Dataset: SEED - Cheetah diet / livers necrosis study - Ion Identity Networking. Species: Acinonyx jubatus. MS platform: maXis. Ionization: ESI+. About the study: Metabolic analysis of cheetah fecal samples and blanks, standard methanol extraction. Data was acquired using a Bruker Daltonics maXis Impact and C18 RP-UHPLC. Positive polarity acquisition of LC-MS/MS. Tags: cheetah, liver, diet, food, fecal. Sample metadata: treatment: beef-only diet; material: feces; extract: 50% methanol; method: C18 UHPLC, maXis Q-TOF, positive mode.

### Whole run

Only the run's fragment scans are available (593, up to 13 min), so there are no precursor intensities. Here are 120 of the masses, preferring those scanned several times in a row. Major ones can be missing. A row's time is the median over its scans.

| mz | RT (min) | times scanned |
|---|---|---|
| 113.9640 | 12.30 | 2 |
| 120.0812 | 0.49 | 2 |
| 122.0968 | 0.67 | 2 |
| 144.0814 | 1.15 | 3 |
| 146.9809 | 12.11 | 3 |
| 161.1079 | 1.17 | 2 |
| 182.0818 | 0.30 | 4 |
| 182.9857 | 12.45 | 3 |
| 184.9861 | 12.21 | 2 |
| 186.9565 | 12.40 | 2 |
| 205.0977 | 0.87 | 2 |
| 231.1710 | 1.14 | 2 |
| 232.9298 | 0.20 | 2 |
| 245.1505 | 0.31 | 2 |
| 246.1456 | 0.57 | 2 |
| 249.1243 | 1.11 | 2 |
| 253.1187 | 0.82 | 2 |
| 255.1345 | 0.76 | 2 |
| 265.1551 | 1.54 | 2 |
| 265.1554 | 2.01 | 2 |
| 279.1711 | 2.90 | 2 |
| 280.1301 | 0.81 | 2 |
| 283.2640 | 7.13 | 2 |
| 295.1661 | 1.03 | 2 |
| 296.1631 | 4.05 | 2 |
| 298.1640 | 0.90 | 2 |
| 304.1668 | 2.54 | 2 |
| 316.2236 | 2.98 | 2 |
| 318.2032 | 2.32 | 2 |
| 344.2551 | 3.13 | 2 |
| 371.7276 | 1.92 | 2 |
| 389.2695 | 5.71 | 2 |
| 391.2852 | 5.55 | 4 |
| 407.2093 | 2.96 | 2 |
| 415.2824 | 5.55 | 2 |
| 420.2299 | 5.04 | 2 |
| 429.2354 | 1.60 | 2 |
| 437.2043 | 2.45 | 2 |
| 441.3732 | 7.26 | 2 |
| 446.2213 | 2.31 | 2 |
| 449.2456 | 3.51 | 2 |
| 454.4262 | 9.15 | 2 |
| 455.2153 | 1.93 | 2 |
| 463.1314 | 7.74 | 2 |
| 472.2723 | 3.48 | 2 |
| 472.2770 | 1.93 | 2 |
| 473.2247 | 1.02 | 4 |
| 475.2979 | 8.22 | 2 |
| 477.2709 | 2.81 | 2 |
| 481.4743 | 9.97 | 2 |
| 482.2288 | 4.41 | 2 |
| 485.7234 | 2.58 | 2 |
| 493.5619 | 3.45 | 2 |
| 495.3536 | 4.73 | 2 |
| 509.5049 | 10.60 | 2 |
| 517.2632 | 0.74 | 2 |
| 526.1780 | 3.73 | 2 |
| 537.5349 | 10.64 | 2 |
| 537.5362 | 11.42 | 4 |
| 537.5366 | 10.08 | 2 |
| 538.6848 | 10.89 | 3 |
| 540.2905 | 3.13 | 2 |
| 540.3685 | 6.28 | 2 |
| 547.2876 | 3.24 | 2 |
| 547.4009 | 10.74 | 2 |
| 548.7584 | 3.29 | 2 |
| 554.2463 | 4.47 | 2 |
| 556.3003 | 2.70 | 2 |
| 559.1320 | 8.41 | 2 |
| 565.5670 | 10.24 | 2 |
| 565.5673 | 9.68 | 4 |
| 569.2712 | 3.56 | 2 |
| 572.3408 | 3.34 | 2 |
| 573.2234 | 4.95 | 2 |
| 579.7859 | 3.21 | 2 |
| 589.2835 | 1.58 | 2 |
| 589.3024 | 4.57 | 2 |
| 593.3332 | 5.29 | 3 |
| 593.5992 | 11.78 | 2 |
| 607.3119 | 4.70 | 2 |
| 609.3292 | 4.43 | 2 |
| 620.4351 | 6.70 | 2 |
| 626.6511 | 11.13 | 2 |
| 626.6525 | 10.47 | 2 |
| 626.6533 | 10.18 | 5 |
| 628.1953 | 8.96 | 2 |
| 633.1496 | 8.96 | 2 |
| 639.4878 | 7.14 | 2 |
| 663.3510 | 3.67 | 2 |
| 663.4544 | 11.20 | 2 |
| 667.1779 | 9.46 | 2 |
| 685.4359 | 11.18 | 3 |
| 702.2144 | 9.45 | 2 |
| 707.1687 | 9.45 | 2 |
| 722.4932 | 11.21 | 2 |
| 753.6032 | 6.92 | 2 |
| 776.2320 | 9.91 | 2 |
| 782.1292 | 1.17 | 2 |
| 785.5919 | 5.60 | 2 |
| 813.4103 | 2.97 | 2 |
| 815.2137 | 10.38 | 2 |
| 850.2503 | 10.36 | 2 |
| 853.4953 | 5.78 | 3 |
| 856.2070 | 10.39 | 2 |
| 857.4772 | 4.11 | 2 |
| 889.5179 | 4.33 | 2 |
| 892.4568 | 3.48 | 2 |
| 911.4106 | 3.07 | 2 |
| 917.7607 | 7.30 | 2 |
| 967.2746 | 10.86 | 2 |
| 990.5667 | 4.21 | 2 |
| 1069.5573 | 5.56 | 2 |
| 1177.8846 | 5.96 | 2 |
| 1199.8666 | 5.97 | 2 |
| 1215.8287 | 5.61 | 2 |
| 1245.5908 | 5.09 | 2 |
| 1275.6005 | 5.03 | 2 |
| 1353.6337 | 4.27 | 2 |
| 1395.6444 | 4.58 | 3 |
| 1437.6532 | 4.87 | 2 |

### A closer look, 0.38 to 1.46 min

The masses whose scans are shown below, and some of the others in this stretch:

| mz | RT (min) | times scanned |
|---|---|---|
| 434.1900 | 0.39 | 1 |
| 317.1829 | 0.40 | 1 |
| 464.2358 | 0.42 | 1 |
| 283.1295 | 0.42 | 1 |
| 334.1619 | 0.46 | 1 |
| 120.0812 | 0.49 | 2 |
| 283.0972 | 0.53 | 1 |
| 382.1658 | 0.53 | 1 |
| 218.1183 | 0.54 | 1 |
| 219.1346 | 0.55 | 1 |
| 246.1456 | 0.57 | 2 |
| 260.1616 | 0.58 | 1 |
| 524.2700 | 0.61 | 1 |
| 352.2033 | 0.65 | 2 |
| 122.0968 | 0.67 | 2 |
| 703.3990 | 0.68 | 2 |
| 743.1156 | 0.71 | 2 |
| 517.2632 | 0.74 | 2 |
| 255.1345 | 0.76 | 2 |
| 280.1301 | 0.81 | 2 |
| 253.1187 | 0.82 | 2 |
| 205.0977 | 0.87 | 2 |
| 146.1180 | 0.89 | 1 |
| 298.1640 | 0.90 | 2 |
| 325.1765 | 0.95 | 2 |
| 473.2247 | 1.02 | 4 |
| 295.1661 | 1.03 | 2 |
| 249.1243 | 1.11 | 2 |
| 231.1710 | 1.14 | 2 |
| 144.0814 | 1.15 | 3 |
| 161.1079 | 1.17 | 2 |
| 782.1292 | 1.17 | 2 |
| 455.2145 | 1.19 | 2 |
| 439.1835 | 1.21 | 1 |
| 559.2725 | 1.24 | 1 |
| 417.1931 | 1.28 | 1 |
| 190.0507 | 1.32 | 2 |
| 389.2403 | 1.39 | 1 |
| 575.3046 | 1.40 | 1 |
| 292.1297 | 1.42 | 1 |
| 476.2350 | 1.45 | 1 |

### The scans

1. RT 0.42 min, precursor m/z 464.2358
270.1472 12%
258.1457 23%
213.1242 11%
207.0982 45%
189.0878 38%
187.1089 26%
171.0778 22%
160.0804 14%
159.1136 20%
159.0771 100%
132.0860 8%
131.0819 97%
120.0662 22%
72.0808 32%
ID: C18H34N5O9+; most likely C18H33N5O9 as [M+H]+. No structure assigned. Confidence 0.97.
Candidates for C18H33N5O9 [M+H]+, with the chance of each:
CC(NC(=O)C(N)CO)C(=O)NC(C(=O)NC(CO)C(=O)NC(C(=O)O)C(C)O)C(C)C (in silico), p=0.21
not listed, p=0.79
Assigned peaks:
72.0808 C4H10N+
120.0662 C4H10NO3+
131.0819 C5H11N2O2+
159.0771 C6H11N2O3+
159.1136 C7H15N2O2+
171.0778 C7H11N2O3+
187.1089 C8H15N2O3+
189.0878 C7H13N2O4+
207.0982 C7H15N2O5+
213.1242 C10H17N2O3+
258.1457 C11H20N3O4+

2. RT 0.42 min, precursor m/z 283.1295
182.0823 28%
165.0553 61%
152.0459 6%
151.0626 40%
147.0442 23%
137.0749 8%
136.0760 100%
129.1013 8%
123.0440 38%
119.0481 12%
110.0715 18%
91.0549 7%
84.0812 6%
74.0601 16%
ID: Tentatively Thr-Tyr, CC(O)C(N)C(=O)NC(Cc1ccc(O)cc1)C(=O)O or a related isomer (C13H18N2O5, [M+H]+). Confidence 0.60.
Assigned peaks:
74.0601 C3H8NO+
84.0812 C5H10N+
91.0549 C7H7+
123.0440 C7H7O2+
136.0760 C8H10NO+
147.0442 C9H7O2+
151.0626 C8H9NO2+•
165.0553 C9H9O3+
182.0823 C9H12NO3+

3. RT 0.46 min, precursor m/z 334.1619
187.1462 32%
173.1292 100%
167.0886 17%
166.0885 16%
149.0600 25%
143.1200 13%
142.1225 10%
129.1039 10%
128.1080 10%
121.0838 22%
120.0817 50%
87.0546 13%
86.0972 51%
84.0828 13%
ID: C13H24N3O7+; most likely C13H23N3O7 as [M+H]+. No structure assigned. This scan alone may not settle the call. Confidence 0.90.
Candidates for C13H23N3O7 [M+H]+, with the chance of each:
Asp-Leu-Ser, CC(C)CC(NC(=O)C(N)CC(=O)O)C(=O)NC(CO)C(=O)O, p=0.08
Asp-Ile-Ser, CCC(C)C(NC(=O)C(N)CC(=O)O)C(=O)NC(CO)C(=O)O, p=0.06
Ile-Asp-Ser, CCC(C)C(N)C(=O)NC(CC(=O)O)C(=O)NC(CO)C(=O)O, p=0.03
not listed, p=0.83
Assigned peaks:
86.0972 C5H12N+
87.0546 C3H7N2O+
120.0817 C8H10N+
128.1080 C7H14NO+
142.1225 C8H16NO+
149.0600 C9H9O2+
173.1292 C8H17N2O2+

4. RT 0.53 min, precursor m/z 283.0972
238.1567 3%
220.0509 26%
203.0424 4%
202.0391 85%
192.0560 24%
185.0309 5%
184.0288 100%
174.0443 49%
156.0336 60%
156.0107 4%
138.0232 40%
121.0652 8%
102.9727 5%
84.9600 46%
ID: Reads as calcium adduct ion (CaC11H19N2O4+). Confidence 0.78.

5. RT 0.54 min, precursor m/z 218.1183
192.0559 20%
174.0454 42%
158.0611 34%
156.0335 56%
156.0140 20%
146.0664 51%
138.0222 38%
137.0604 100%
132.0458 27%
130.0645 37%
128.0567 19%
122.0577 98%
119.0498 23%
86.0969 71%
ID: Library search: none. Formula: undetermined. Low-mass fragments fit 86.0969 C5H12N+. Often a marker: 86.0969 (leucine or isoleucine immonium); isomers are possible.

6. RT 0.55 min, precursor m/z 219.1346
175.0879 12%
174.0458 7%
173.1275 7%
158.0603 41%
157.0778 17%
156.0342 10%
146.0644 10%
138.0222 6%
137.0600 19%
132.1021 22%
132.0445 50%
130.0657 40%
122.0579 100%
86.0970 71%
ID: Tentatively Serylleucine, CC(C)CC(NC(=O)C(N)CO)C(=O)O or a related isomer (C9H18N2O4, [M+H]+). Confidence 0.53.
Candidates for C9H18N2O4 [M+H]+, with the chance of each:
Serylleucine, CC(C)CC(NC(=O)C(N)CO)C(=O)O, p=0.15
Ser-Ile, CCC(C)C(NC(=O)C(N)CO)C(=O)O, p=0.04
not listed, p=0.81
Assigned peaks:
86.0970 C5H12N+
130.0657 C9H8N+
132.1021 C6H14NO2+ loss of C3H5NO2
137.0600 C8H9O2+

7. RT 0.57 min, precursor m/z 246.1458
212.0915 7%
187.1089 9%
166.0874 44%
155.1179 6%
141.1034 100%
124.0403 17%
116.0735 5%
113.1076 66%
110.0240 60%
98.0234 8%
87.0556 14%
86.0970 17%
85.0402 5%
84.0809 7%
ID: Tentatively Asn-Leu, CC(C)CC(NC(=O)C(N)CC(N)=O)C(=O)O or a related isomer (C10H19N3O4, [M+H]+). Confidence 0.64.
Assigned peaks:
84.0809 C5H10N+
85.0402 C3H5N2O+
86.0970 C5H12N+
87.0556 C3H7N2O+
98.0234 C4H4NO2+
110.0240 C5H4NO2+
113.1076 C6H13N2+
124.0403 C6H6NO2+
141.1034 C7H13N2O+
155.1179 C8H15N2O+ loss of C2H5NO3
166.0874 C9H12NO2+
187.1089 C8H15N2O3+ loss of C2H5NO

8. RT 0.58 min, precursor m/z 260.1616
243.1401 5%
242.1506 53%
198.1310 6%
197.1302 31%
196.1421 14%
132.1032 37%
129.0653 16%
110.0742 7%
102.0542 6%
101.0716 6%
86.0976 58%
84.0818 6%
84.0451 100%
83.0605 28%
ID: C11H22N3O4+; most likely C11H21N3O4 as [M+H]+. No structure assigned. This scan alone may not settle the call. Confidence 0.90.
Candidates for C11H21N3O4 [M+H]+, with the chance of each:
Gln-Ile, CCC(C)C(NC(=O)C(N)CCC(N)=O)C(=O)O, p=0.09
Gln-Leu, CC(C)CC(NC(=O)C(N)CCC(N)=O)C(=O)O, p=0.05
not listed, p=0.86
Assigned peaks:
83.0605 C4H7N2+
84.0451 C4H6NO+
84.0818 C5H10N+
86.0976 C5H12N+
101.0716 C4H9N2O+
129.0653 C5H9N2O2+
132.1032 C6H14NO2+
242.1506 C11H20N3O3+ loss of H2O

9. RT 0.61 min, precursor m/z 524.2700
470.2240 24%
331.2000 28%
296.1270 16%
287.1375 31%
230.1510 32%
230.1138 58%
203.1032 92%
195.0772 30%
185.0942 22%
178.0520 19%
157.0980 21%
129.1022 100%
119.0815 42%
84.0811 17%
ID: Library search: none. Formula: undetermined. Low-mass fragments fit 119.0815 C4H11N2O2+, 84.0811 C5H10N+. Often a marker: 84.0811 (lysine or pipecolate immonium); isomers are possible.

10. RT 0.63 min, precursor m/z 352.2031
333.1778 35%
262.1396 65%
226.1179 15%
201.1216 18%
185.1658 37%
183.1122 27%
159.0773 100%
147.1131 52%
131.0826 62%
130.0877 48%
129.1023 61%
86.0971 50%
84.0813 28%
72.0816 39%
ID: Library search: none. Formula: undetermined. Low-mass fragments fit 147.1131 C6H15N2O2+, 86.0971 C5H12N+, 84.0813 C5H10N+, 72.0816 C4H10N+. Often a marker: 86.0971 (leucine or isoleucine immonium), 84.0813 (lysine or pipecolate immonium); isomers are possible.

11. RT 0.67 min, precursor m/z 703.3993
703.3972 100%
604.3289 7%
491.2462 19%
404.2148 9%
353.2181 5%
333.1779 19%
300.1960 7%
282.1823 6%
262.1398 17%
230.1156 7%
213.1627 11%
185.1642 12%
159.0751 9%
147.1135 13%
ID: C30H55N8O11+; most likely C30H54N8O11 as [M+H]+. No structure assigned. Confidence 0.87.
Candidates for C30H54N8O11 [M+H]+, with the chance of each:
CC(C)CC(NC(=O)C(N)C(C)C)C(=O)NC(CO)C(=O)NC(C)C(=O)NC(C)C(=O)NC(CC(=O)O)C(=O)NC(CCCCN)C(=O)O (in silico), p=0.08
CCC(C)C(NC(=O)C(N)C(C)C)C(=O)NC(CO)C(=O)NC(C)C(=O)NC(C)C(=O)NC(CC(=O)O)C(=O)NC(CCCCN)C(=O)O (in silico), p=0.06
not listed, p=0.86
Assigned peaks:
147.1135 C6H15N2O2+
262.1398 C10H20N3O5+
282.1823 C14H24N3O3+
300.1960 C19H26NO2+
604.3289 C25H46N7O10+ loss of C5H9NO
703.3972 C30H55N8O11+ precursor

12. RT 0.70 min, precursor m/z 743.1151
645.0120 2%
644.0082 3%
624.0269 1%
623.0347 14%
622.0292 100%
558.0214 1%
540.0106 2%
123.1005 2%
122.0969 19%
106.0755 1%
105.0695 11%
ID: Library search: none. Formula: undetermined. Low-mass fragments fit 122.0969 C8H12N+, 105.0695 C8H9+.

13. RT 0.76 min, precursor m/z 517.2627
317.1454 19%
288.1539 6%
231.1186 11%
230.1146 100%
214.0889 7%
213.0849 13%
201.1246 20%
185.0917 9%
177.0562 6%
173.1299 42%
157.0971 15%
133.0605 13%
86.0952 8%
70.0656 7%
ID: C21H37N6O9+; most likely C21H36N6O9 as [M+H]+. No structure assigned. Confidence 0.97.
Assigned peaks:
70.0656 C4H8N+
133.0605 C4H9N2O3+
157.0971 C7H13N2O2+
173.1299 C8H17N2O2+
177.0562 C10H9O3+
201.1246 C9H17N2O3+
230.1146 C9H16N3O4+
288.1539 C7H22N5O7+
317.1454 C12H21N4O6+

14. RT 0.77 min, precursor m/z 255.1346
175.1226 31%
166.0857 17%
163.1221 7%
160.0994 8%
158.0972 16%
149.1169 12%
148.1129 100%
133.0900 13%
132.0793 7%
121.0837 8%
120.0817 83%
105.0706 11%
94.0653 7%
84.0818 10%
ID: C12H19N2O4+; most likely C12H18N2O4 as [M+H]+. No structure assigned. Confidence 0.87.
Assigned peaks:
84.0818 C5H10N+
94.0653 C6H8N+
105.0706 C8H9+
120.0817 C8H10N+
133.0900 C9H11N+•
148.1129 C10H14N+
158.0972 C11H12N+
175.1226 C11H15N2+ loss of CH4O4

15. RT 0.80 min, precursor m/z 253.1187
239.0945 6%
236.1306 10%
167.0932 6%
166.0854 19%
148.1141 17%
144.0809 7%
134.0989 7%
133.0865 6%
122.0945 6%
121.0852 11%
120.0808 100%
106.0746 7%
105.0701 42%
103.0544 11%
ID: Ion formula probably C12H17N2O4+. Confidence 0.54.
Assigned peaks:
103.0544 C8H7+
105.0701 C8H9+
120.0808 C8H10N+
133.0865 C6H13O3+
144.0809 C10H10N+

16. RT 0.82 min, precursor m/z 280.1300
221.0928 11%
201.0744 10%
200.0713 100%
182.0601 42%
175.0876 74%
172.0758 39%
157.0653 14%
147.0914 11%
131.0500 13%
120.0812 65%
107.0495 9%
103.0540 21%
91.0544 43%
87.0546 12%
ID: [M+H]+ of C13H17N3O4. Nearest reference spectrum asparaginyl-phenylalanine, NC(=O)CC(N)C(=O)NC(Cc1ccccc1)C(=O)O; the fit is partial, so an isomer is as likely.
Assigned peaks:
87.0546 C3H7N2O+
91.0544 C7H7+
103.0540 C8H7+
107.0495 C7H7O+
120.0812 C8H10N+
131.0500 C9H7O+
147.0914 C9H11N2+
157.0653 C11H9O+
172.0758 C11H10NO+
175.0876 C10H11N2O+
182.0601 C12H8NO+
200.0713 C12H10NO2+
221.0928 C11H13N2O3+ loss of C2H5NO

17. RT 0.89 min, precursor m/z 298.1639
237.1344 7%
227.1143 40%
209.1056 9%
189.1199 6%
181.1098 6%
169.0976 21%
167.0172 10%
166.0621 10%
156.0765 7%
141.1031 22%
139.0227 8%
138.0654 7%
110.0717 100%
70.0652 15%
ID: Ion formula probably C13H25NNaO5+. This ion alone may not settle the call.

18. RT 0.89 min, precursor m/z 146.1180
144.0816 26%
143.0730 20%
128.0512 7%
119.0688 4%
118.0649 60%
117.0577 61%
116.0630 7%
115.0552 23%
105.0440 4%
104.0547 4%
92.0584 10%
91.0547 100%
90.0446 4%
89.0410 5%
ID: Ion formula C7H16NO2+; adduct and structure open. Much of the strong signal is not assigned to this ion.

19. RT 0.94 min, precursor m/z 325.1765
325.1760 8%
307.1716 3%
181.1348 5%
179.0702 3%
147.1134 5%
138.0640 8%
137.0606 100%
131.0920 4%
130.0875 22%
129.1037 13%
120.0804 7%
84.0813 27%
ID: C16H25N2O5+; most likely C16H24N2O5 as [M+H]+. No structure assigned. Confidence 0.91. Likely class: Carboxylic acids and derivatives.
Assigned peaks:
84.0813 C5H10N+
120.0804 C8H10N+
130.0875 C6H12NO2+
137.0606 C8H9O2+
147.1134 C6H15N2O2+
181.1348 C10H17N2O+
325.1760 C16H25N2O5+ precursor

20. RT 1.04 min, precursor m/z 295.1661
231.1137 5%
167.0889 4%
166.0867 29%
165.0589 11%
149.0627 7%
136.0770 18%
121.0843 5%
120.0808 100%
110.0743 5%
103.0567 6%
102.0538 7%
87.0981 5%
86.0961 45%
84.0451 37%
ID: C15H23N2O4+; most likely C15H22N2O4 as [M+H]+. No structure assigned. Confidence 0.79.
Candidates for C15H22N2O4 [M+H]+, with the chance of each:
2-(6-aminohexanoylamino)-3-(4-hydroxyphenyl)propanoic acid, NCCCCCC(=O)NC(Cc1ccc(O)cc1)C(=O)O, p=0.14
H-Leu-Tyr-OH, CC(C)CC(N)C(=O)NC(Cc1ccc(O)cc1)C(=O)O, p=0.13
Ile-Tyr, CCC(C)C(N)C(=O)NC(Cc1ccc(O)cc1)C(=O)O, p=0.04
not listed, p=0.69
Assigned peaks:
84.0451 C4H6NO+
86.0961 C5H12N+
120.0808 C8H10N+
136.0770 C8H10NO+
166.0867 C9H12NO2+
231.1137 C13H15N2O2+

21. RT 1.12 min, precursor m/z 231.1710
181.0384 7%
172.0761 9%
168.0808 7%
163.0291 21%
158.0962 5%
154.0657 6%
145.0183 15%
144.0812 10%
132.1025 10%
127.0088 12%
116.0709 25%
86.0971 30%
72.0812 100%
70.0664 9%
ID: C11H23N2O3+; most likely C11H22N2O3 as [M+H]+. No structure assigned. This scan alone may not settle the call. Confidence 0.93.
Candidates for C11H22N2O3 [M+H]+, with the chance of each:
ValylIsoleucine, CCC(C)C(NC(=O)C(N)C(C)C)C(=O)O, p=0.07
Valylleucine, CC(C)CC(NC(=O)C(N)C(C)C)C(=O)O, p=0.03
not listed, p=0.90
Assigned peaks:
70.0664 C4H8N+
72.0812 C4H10N+
86.0971 C5H12N+
116.0709 C5H10NO2+
132.1025 C6H14NO2+ loss of C5H9NO

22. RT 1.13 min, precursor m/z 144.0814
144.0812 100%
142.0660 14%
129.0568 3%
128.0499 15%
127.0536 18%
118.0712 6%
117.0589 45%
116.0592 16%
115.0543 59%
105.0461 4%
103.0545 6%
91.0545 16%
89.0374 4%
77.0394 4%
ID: Ion formula C10H10N+; adduct and structure open.

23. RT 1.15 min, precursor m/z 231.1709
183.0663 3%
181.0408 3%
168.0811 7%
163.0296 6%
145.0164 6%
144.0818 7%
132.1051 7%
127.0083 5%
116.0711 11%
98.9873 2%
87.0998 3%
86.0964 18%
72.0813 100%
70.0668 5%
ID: Tentatively H-Ile-Val-OH, CCC(C)C(N)C(=O)NC(C(=O)O)C(C)C or a related isomer (C11H22N2O3, [M+H]+). Confidence 0.55. Likely class: Carboxylic acids and derivatives. This scan alone may not settle the call.
Candidates for C11H22N2O3 [M+H]+, with the chance of each:
H-Ile-Val-OH, CCC(C)C(N)C(=O)NC(C(=O)O)C(C)C, p=0.10
Leucylvaline, CC(C)CC(N)C(=O)NC(C(=O)O)C(C)C, p=0.08
not listed, p=0.82
Assigned peaks:
72.0813 C4H10N+
86.0964 C5H12N+
116.0711 C5H10NO2+

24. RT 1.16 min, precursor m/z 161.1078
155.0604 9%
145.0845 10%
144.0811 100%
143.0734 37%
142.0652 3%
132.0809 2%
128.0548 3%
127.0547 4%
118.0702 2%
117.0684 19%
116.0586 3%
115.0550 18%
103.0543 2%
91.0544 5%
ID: [M+H]+ of C10H12N2, probably Tryptamine, NCCc1c[nH]c2ccccc12. Confidence 0.83.
Candidates for C10H12N2 [M+H]+, with the chance of each:
Tryptamine, NCCc1c[nH]c2ccccc12, p=0.83
not listed, p=0.17
Assigned peaks:
91.0544 C7H7+ loss of C3H6N2
115.0550 C9H7+ loss of CH6N2
143.0734 C10H9N+•
144.0811 C10H10N+ loss of NH3

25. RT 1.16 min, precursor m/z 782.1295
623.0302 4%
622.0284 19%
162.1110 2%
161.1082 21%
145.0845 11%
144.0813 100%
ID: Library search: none. Formula: undetermined. Low-mass fragments fit 161.1082 C10H13N2+, 144.0813 C10H10N+.

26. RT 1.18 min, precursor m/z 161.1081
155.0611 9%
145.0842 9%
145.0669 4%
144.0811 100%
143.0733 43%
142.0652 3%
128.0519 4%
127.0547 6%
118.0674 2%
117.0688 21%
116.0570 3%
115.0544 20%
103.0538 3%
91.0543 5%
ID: [M+H]+ of C10H12N2, probably Tryptamine, NCCc1c[nH]c2ccccc12. Confidence 0.83.
Candidates for C10H12N2 [M+H]+, with the chance of each:
Tryptamine, NCCc1c[nH]c2ccccc12, p=0.83
not listed, p=0.17
Assigned peaks:
91.0543 C7H7+ loss of C3H6N2
115.0544 C9H7+ loss of CH6N2
143.0733 C10H9N+•
144.0811 C10H10N+ loss of NH3

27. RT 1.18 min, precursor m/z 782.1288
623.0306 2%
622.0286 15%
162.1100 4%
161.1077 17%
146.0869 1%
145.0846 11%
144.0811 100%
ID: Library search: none. Formula: undetermined. Low-mass fragments fit 161.1077 C10H13N2+, 144.0811 C10H10N+.

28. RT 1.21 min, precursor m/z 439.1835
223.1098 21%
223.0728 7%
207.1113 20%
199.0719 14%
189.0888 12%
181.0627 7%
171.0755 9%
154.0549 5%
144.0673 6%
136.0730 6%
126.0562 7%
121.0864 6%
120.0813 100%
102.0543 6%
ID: C19H27N4O8+; most likely C19H26N4O8 as [M+H]+. No structure assigned. Confidence 0.99.
Candidates for C19H26N4O8 [M+H]+, with the chance of each:
NC(CCC(=O)O)C(=O)NC(CO)C(=O)NC(Cc1ccccc1)C(=O)NCC(=O)O (in silico), p=0.22
not listed, p=0.78
Assigned peaks:
120.0813 C8H10N+
126.0562 C6H8NO2+
136.0730 C3H10N3O3+
199.0719 C8H11N2O4+
223.0728 C10H11N2O4+

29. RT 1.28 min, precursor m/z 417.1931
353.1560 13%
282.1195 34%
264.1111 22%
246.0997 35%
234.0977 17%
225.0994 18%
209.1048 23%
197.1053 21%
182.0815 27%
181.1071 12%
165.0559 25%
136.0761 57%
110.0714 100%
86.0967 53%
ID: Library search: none. Formula: undetermined. Low-mass fragments fit 110.0714 C5H8N3+, 86.0967 C5H12N+. Often a marker: 110.0714 (histidine immonium), 86.0967 (leucine or isoleucine immonium); isomers are possible.

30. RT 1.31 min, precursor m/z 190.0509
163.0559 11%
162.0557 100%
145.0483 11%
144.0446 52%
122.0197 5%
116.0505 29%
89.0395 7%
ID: [M+H]+ of C10H7NO3, probably Kynurenic acid, O=C(O)c1cc(=O)c2ccccc2[nH]1. Confidence 0.79.
Candidates for C10H7NO3 [M+H]+, with the chance of each:
Kynurenic acid, O=C(O)c1cc(=O)c2ccccc2[nH]1, p=0.79
8-hydroxy-2-quinolinecarboxylic acid, O=C(O)c1ccc2cccc(O)c2n1, p=0.05
not listed, p=0.16
Assigned peaks:
89.0395 C7H5+
116.0505 C8H6N+ loss of C2H2O3
144.0446 C9H6NO+ loss of CH2O2
162.0557 C9H8NO2+ loss of CO

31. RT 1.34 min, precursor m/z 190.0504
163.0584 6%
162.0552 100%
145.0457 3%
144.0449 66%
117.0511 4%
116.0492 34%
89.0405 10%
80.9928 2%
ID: [M+H]+ of C10H7NO3, probably Kynurenic acid, O=C(O)c1cc(=O)c2ccccc2[nH]1. Confidence 0.79.
Candidates for C10H7NO3 [M+H]+, with the chance of each:
Kynurenic acid, O=C(O)c1cc(=O)c2ccccc2[nH]1, p=0.79
8-hydroxy-2-quinolinecarboxylic acid, O=C(O)c1ccc2cccc(O)c2n1, p=0.05
not listed, p=0.16
Assigned peaks:
116.0492 C8H6N+ loss of C2H2O3
144.0449 C9H6NO+ loss of CH2O2
162.0552 C9H8NO2+ loss of CO

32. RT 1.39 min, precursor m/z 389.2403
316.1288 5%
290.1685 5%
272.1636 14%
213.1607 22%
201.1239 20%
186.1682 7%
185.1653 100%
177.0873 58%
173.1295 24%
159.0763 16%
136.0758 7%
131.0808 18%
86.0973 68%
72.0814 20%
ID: C17H33N4O6+; most likely C17H32N4O6 as [M+H]+. No structure assigned. Confidence 0.99.
Assigned peaks:
72.0814 C4H10N+
86.0973 C5H12N+
136.0758 C8H10NO+
159.0763 C6H11N2O3+
173.1295 C8H17N2O2+
177.0873 C6H13N2O4+
185.1653 C10H21N2O+
201.1239 C9H17N2O3+
213.1607 C11H21N2O2+

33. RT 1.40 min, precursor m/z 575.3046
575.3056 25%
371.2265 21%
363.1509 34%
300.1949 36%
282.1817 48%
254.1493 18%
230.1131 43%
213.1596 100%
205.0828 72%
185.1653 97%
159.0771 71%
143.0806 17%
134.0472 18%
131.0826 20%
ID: C24H43N6O10+; most likely C24H42N6O10 as [M+H]+. No structure assigned. Confidence 0.99. Likely class: Carboxylic acids and derivatives.
Assigned peaks:
131.0826 C5H11N2O2+
134.0472 C5H4N5+
159.0771 C6H11N2O3+
185.1653 C10H21N2O+
213.1596 C11H21N2O2+
282.1817 C14H24N3O3+
363.1509 C13H23N4O8+
371.2265 C12H31N6O7+
575.3056 C24H43N6O10+ precursor

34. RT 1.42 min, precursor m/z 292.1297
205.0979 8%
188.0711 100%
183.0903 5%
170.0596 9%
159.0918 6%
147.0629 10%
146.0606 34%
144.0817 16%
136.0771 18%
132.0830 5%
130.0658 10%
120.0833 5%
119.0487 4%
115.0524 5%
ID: Ion formula C14H18N3O4+; adduct and structure open. Confidence 0.99.
Assigned peaks:
119.0487 C8H7O+
130.0658 C9H8N+
136.0771 C8H10NO+
144.0817 C10H10N+
146.0606 C9H8NO+
159.0918 C10H11N2+
188.0711 C11H10NO2+
205.0979 C11H13N2O2+ loss of C3H5NO2

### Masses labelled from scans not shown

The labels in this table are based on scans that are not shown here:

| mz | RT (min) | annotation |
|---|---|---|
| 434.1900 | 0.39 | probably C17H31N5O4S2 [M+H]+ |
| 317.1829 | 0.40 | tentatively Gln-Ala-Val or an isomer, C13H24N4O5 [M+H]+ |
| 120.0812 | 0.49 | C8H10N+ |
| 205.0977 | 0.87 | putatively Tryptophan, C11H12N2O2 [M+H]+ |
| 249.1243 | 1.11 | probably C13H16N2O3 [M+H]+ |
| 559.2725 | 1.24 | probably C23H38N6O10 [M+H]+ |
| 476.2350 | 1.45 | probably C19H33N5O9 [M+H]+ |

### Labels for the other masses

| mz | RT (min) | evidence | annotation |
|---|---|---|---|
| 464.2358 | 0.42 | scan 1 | probably C18H33N5O9 [M+H]+ |
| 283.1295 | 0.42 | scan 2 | tentatively Thr-Tyr or an isomer, C13H18N2O5 [M+H]+ |
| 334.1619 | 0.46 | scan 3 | probably C13H23N3O7 [M+H]+ |
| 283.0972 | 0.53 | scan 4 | probably a calcium adduct ion |
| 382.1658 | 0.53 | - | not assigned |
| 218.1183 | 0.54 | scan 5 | not assigned |
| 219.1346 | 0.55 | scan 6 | tentatively Serylleucine or an isomer, C9H18N2O4 [M+H]+ |
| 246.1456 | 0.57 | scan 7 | tentatively Asn-Leu or an isomer, C10H19N3O4 [M+H]+ |
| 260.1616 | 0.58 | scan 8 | probably C11H21N3O4 [M+H]+ |
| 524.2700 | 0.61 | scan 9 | not assigned |
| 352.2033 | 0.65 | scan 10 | not assigned |
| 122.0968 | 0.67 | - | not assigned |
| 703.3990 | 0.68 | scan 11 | probably C30H54N8O11 [M+H]+ |
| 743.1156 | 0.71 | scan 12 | not assigned |
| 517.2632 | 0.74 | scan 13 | probably C21H36N6O9 [M+H]+ |
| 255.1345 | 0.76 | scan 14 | probably C12H18N2O4 [M+H]+ |
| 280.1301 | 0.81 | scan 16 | tentatively asparaginyl-phenylalanine or an isomer, C13H17N3O4 [M+H]+ |
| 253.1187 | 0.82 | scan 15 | tentatively C12H17N2O4+ |
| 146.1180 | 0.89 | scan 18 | probably C7H16NO2+ (the spectrum may be mixed) |
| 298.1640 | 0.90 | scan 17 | tentatively C13H25NNaO5+ |
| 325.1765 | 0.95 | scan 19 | probably C16H24N2O5 [M+H]+ |
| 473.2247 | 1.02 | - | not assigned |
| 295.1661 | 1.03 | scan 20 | probably C15H22N2O4 [M+H]+ |
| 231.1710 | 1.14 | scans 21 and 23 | tentatively H-Ile-Val-OH or an isomer, C11H22N2O3 [M+H]+ |
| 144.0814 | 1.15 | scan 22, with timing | probably [M+H-NH3]+ of the molecule that gives 161.1079 (likely Tryptamine) |
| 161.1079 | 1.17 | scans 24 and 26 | likely Tryptamine, C10H12N2 [M+H]+ |
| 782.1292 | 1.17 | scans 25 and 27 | not assigned |
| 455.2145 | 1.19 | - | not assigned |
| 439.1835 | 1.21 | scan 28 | probably C19H26N4O8 [M+H]+ |
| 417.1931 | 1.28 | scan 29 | not assigned |
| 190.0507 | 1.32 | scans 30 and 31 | likely Kynurenic acid, C10H7NO3 [M+H]+ |
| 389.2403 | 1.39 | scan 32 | probably C17H32N4O6 [M+H]+ |
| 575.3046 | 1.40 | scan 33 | probably C24H42N6O10 [M+H]+ |
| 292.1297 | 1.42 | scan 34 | C14H18N3O4+ |

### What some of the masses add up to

- At 1.17 min, 2 masses probably come from one molecule, likely Tryptamine (C10H12N2): 161.1079 [M+H]+ and 144.0814 [M+H-NH3]+.